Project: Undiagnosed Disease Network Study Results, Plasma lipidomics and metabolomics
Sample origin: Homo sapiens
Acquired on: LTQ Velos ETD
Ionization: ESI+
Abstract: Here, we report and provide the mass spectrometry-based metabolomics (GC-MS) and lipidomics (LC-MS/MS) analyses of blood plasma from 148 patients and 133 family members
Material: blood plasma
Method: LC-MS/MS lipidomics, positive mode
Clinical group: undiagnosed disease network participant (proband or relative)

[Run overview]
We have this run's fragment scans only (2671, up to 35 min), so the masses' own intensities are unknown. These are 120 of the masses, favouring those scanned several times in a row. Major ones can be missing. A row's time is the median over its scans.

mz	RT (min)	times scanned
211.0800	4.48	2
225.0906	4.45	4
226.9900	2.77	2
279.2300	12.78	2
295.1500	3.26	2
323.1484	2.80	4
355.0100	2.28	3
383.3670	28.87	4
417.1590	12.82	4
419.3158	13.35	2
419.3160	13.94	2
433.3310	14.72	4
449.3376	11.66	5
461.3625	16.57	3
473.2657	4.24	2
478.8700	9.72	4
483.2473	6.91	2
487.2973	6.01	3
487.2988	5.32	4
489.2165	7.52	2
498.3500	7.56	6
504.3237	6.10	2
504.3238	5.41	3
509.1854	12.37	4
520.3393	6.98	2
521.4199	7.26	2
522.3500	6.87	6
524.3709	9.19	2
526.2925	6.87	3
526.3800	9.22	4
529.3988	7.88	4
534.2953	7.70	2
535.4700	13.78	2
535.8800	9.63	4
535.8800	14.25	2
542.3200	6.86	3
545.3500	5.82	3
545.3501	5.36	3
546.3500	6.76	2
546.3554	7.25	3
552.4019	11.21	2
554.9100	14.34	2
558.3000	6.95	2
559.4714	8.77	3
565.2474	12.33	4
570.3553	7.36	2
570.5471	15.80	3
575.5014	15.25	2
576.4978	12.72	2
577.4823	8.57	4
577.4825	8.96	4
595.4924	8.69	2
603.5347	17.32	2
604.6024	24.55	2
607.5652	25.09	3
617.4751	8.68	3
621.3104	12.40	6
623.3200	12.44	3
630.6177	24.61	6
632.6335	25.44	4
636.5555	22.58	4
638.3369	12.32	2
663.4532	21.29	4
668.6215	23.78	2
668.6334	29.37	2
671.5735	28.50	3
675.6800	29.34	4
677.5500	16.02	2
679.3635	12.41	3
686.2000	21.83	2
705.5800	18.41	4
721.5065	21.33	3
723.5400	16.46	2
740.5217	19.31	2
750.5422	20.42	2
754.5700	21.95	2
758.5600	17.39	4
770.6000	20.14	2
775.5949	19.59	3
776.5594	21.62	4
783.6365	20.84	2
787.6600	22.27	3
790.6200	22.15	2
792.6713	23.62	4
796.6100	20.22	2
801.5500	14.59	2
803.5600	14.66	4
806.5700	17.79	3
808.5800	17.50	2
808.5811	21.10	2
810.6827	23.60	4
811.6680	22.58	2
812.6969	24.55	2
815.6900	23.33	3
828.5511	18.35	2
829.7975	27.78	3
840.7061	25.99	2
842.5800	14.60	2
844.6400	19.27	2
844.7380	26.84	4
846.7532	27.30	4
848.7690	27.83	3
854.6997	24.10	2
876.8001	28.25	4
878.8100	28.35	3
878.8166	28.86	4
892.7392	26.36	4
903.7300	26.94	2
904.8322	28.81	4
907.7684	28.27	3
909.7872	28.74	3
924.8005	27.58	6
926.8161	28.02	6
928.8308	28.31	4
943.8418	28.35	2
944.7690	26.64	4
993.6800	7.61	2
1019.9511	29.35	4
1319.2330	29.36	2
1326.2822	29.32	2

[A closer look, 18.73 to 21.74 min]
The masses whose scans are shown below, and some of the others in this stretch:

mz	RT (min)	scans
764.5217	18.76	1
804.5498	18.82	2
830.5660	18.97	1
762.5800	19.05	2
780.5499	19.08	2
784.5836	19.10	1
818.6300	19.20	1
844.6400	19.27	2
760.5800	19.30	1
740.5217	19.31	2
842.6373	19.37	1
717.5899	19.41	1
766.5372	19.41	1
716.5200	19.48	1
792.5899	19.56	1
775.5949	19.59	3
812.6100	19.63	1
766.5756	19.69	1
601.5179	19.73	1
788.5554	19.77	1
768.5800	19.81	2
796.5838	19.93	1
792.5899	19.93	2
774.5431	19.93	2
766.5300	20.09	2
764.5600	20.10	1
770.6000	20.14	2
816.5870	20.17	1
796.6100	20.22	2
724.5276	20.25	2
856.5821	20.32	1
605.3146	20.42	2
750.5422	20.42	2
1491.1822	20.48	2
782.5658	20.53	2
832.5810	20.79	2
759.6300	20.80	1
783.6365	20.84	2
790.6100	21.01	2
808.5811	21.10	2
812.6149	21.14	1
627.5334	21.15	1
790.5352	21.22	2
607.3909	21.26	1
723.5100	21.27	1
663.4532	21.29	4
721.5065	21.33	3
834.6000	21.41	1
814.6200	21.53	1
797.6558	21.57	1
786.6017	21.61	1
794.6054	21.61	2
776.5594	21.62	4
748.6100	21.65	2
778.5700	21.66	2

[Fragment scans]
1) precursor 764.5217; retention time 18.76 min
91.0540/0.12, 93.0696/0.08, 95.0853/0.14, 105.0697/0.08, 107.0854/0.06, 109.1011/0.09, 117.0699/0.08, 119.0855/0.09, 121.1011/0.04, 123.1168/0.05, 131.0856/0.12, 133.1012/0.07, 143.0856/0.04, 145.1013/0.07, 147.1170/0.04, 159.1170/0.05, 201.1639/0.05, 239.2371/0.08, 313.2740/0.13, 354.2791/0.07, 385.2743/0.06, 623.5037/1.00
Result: phosphatidylethanolamine; PE 38:6; C43H74NO8P; [M+H]+.
Peak formulas, by exact mass:
623.5037 = C41H67O4+
385.2743 = C25H37O3+
354.2791 = C24H36NO+
313.2740 = C19H37O3+
239.2371 = C16H31O+
201.1639 = C15H21+
159.1170 = C12H15+
145.1013 = C11H13+
143.0856 = C11H11+
133.1012 = C10H13+
131.0856 = C10H11+
123.1168 = C9H15+
121.1011 = C9H13+
119.0855 = C9H11+
117.0699 = C9H9+
109.1011 = C8H13+
107.0854 = C8H11+
105.0697 = C8H9+
95.0853 = C7H11+
93.0696 = C7H9+
91.0540 = C7H7+

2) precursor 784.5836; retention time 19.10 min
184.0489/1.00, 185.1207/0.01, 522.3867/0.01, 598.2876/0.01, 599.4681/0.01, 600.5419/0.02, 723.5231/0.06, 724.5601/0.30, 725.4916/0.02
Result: Tentative composition C44H83NO8P+. Likely class: Glycerophospholipids. This ion alone may not settle the call.

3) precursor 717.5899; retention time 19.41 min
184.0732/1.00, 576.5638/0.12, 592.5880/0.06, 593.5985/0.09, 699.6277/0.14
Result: Ion formula C40H82N2O6P+; adduct and structure open.
Peak formulas, by exact mass:
593.5985 = C38H77N2O2+
184.0732 = C5H15NO4P+

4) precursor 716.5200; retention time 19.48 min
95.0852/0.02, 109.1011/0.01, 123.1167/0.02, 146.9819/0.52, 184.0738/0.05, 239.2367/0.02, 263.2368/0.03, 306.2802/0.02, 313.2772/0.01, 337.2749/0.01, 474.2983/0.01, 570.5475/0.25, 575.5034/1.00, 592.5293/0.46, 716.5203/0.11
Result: Ion formula C39H75NO8P+; adduct and structure open.
Peak formulas, by exact mass:
716.5203 = precursor
592.5293 = C37H70NO4+
575.5034 = C37H67O4+
570.5475 = C35H72NO4+
184.0738 = C5H15NO4P+

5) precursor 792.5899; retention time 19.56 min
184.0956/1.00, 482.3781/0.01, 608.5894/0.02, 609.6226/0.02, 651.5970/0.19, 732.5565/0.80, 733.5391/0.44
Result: Tentative composition C46H83NO7P+. This scan alone may not settle the call.

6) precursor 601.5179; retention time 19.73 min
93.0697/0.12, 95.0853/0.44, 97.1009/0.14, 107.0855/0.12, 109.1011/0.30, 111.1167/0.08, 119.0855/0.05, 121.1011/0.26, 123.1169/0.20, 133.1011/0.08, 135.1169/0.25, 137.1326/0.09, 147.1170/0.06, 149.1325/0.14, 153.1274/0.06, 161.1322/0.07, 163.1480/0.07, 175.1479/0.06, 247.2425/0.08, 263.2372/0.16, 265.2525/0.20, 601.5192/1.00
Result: C39H69O4+; most likely C39H70O5 as [M+H-H2O]+. No structure assigned.
Peak formulas, by exact mass:
601.5192 = precursor
265.2525 = C18H33O+
263.2372 = C18H31O+
247.2425 = C18H31+
175.1479 = C13H19+
163.1480 = C12H19+
161.1322 = C12H17+
153.1274 = C10H17O+
149.1325 = C11H17+
147.1170 = C11H15+
137.1326 = C10H17+
135.1169 = C10H15+
133.1011 = C10H13+
123.1169 = C9H15+
121.1011 = C9H13+
119.0855 = C9H11+
111.1167 = C8H15+
109.1011 = C8H13+
107.0855 = C8H11+
97.1009 = C7H13+
95.0853 = C7H11+
93.0697 = C7H9+

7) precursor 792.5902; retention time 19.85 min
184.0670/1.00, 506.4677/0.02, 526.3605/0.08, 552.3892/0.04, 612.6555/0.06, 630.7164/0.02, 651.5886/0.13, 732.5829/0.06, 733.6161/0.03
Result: Tentative composition C46H83NO7P+. Much of the strong signal is not assigned to this ion.

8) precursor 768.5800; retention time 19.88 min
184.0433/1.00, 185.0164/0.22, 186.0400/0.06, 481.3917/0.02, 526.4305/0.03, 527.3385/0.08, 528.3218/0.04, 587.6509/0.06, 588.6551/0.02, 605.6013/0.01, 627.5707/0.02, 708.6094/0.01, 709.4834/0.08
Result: Tentative composition C44H81NO7P+. What was isolated is the M+2 isotope of that ion.

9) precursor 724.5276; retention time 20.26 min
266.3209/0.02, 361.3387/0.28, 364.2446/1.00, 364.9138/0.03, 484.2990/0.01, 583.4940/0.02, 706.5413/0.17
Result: Tentative composition C41H75NO7P+. This scan alone may not settle the call.

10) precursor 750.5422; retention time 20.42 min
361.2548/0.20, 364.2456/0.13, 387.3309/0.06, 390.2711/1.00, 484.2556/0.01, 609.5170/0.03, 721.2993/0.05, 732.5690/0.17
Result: Ion formula C43H77NO7P+; adduct and structure open. This scan alone may not settle the call.

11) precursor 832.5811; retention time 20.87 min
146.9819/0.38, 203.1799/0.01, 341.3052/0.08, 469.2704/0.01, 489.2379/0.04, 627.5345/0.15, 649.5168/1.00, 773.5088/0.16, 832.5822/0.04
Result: Tentatively the lipid PC 38:4 (C46H84NO8P, [M+Na]+).
Peak formulas, by exact mass:
832.5822 = precursor
773.5088 = C43H75NaO8P+ (loss of C3H9N)
489.2379 = C25H39NaO6P+
341.3052 = C21H41O3+
146.9819 = C2H5NaO4P+

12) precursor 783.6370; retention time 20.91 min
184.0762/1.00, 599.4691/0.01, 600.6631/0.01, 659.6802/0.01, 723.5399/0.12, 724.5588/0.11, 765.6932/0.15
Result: C45H88N2O6P+; most likely C45H87N2O6P as [M+H]+. No structure assigned. This scan alone may not settle the call.
Peak formulas, by exact mass:
184.0762 = C12H10NO+

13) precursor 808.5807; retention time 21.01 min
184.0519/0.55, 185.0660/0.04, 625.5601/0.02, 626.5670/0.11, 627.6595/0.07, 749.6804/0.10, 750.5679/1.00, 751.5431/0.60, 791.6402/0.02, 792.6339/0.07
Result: Tentative composition C44H84NNaO8P+. This scan alone may not settle the call.

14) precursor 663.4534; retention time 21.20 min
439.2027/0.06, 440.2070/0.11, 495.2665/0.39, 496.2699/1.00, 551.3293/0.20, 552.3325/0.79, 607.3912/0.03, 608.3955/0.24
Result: [M+H]+ of C42H63O4P, probably Tris(2,4-di-tert-butylphenyl)phosphate, CC(C)(C)c1ccc(OP(=O)(Oc2ccc(C(C)(C)C)cc2C(C)(C)C)Oc2ccc(C(C)(C)C)cc2C(C)(C)C)c(C(C)(C)C)c1.

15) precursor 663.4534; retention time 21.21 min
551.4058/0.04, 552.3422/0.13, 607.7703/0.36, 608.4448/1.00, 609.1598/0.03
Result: Ion formula C42H64O4P+; adduct and structure open. This scan alone may not settle the call. Much of the strong signal is not assigned to this ion.

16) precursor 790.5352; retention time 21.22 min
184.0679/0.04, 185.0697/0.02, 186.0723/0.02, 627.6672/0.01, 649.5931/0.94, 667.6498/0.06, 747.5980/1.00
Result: Tentative composition C43H78NNaO8P+. This scan alone may not settle the call. Much of the strong signal is not assigned to this ion.

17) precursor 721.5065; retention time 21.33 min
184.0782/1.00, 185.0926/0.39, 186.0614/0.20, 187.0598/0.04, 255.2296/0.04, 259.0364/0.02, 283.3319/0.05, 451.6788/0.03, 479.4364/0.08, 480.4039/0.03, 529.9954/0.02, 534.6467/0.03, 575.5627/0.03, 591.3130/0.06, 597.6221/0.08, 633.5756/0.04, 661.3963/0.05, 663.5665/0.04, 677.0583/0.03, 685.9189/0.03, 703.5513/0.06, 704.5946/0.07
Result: Tentative composition C38H73O12+. This scan alone may not settle the call. Much of the strong signal is not assigned to this ion.

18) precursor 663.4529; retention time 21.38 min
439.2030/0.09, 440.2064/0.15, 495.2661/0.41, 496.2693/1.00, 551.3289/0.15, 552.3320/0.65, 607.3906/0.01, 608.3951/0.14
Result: [M+H]+ of C42H63O4P, probably Tris(2,4-di-tert-butylphenyl)phosphate, CC(C)(C)c1ccc(OP(=O)(Oc2ccc(C(C)(C)C)cc2C(C)(C)C)Oc2ccc(C(C)(C)C)cc2C(C)(C)C)c(C(C)(C)C)c1.

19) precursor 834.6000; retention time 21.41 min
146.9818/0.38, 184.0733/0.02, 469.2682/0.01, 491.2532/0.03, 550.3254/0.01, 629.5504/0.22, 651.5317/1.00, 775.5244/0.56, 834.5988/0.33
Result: Tentative composition C46H86NNaO8P+.
Peak formulas, by exact mass:
834.5988 = precursor
775.5244 = C43H77NaO8P+ (loss of C3H9N)
629.5504 = C41H73O4+
146.9818 = C2H5NaO4P+

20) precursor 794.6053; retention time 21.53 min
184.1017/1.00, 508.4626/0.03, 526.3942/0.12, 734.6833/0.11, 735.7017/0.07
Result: Tentative composition C46H85NO7P+.

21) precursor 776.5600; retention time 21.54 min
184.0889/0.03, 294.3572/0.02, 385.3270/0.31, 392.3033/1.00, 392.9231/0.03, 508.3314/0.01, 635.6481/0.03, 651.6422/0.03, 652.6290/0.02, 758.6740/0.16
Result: Tentative composition C45H79NO7P+. This scan alone may not settle the call.

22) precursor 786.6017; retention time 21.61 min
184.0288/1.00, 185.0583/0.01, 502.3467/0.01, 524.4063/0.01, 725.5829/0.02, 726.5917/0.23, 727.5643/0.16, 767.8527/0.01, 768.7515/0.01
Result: Tentative composition C44H85NO8P+. This scan alone may not settle the call.
Peak formulas, by exact mass:
727.5643 = C42H80O7P+ (loss of C2H5NO)
184.0288 = C8H9O3P+•

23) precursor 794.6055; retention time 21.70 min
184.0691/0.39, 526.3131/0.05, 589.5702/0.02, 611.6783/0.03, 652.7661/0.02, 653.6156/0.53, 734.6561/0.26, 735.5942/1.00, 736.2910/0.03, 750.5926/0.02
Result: C46H85NO7P+; most likely C46H84NO7P as [M+H]+. No structure assigned. Likely class: Glycerophospholipids.
Peak formulas, by exact mass:
735.5942 = C44H82NO5P+•

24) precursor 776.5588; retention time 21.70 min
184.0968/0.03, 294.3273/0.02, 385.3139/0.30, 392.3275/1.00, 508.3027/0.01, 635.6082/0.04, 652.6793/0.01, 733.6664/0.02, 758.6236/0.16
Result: Tentative composition C45H79NO7P+. This scan alone may not settle the call.
Peak formulas, by exact mass:
392.3275 = C21H47NO3P+

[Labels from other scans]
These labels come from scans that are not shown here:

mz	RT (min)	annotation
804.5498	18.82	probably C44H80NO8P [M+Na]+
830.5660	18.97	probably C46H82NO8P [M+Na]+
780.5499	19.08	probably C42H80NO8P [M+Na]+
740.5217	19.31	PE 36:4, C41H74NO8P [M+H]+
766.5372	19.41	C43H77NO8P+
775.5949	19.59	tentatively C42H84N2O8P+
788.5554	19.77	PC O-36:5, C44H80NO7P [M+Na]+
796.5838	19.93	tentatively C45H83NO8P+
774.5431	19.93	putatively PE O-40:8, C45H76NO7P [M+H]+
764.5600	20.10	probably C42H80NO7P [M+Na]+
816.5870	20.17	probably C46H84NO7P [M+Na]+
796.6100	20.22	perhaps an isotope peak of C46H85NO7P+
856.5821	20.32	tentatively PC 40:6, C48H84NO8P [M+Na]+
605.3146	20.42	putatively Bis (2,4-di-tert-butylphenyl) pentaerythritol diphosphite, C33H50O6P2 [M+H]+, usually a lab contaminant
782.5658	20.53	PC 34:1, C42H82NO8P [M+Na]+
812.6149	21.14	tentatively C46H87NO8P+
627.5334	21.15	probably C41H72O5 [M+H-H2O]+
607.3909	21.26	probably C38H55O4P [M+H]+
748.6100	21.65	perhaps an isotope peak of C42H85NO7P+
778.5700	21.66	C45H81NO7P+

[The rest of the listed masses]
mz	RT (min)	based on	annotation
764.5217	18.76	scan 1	PE 38:6, C43H74NO8P [M+H]+
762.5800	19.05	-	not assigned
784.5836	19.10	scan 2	tentatively C44H83NO8P+
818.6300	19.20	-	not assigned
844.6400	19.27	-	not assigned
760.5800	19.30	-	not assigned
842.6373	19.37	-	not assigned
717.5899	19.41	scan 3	C40H82N2O6P+
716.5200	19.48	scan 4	C39H75NO8P+
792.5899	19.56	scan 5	tentatively C46H83NO7P+
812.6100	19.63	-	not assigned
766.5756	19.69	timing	probably [M+H]+ of the molecule that gives 788.5554 (PC O-36:5)
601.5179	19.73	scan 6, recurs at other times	probably C39H70O5 [M+H-H2O]+ (perhaps background, or a peak's tail)
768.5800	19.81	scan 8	perhaps an isotope peak of C44H81NO7P+
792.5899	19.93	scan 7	tentatively C46H83NO7P+ (the spectrum may be mixed)
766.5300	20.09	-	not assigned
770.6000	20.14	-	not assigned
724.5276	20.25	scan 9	tentatively C41H75NO7P+
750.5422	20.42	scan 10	probably C43H77NO7P+
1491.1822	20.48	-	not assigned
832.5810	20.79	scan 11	tentatively PC 38:4, C46H84NO8P [M+Na]+
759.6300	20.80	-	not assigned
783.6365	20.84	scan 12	probably C45H87N2O6P [M+H]+
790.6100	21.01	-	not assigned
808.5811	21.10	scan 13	tentatively C44H84NNaO8P+
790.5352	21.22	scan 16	tentatively C43H78NNaO8P+ (the spectrum may be mixed)
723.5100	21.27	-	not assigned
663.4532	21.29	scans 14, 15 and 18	likely Tris(2,4-di-tert-butylphenyl)phosphate, C42H63O4P [M+H]+, usually a lab contaminant
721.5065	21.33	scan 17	tentatively C38H73O12+ (the spectrum may be mixed)
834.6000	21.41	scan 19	tentatively C46H86NNaO8P+
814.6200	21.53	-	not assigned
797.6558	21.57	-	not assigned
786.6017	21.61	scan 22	tentatively C44H85NO8P+
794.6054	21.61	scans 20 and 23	probably C46H84NO7P [M+H]+
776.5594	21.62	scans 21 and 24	tentatively C45H79NO7P+

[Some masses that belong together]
- At 19.77 min, 2 masses probably come from one molecule, PC O-36:5 (C44H80NO7P): 788.5554 [M+Na]+ and 766.5756 [M+H]+.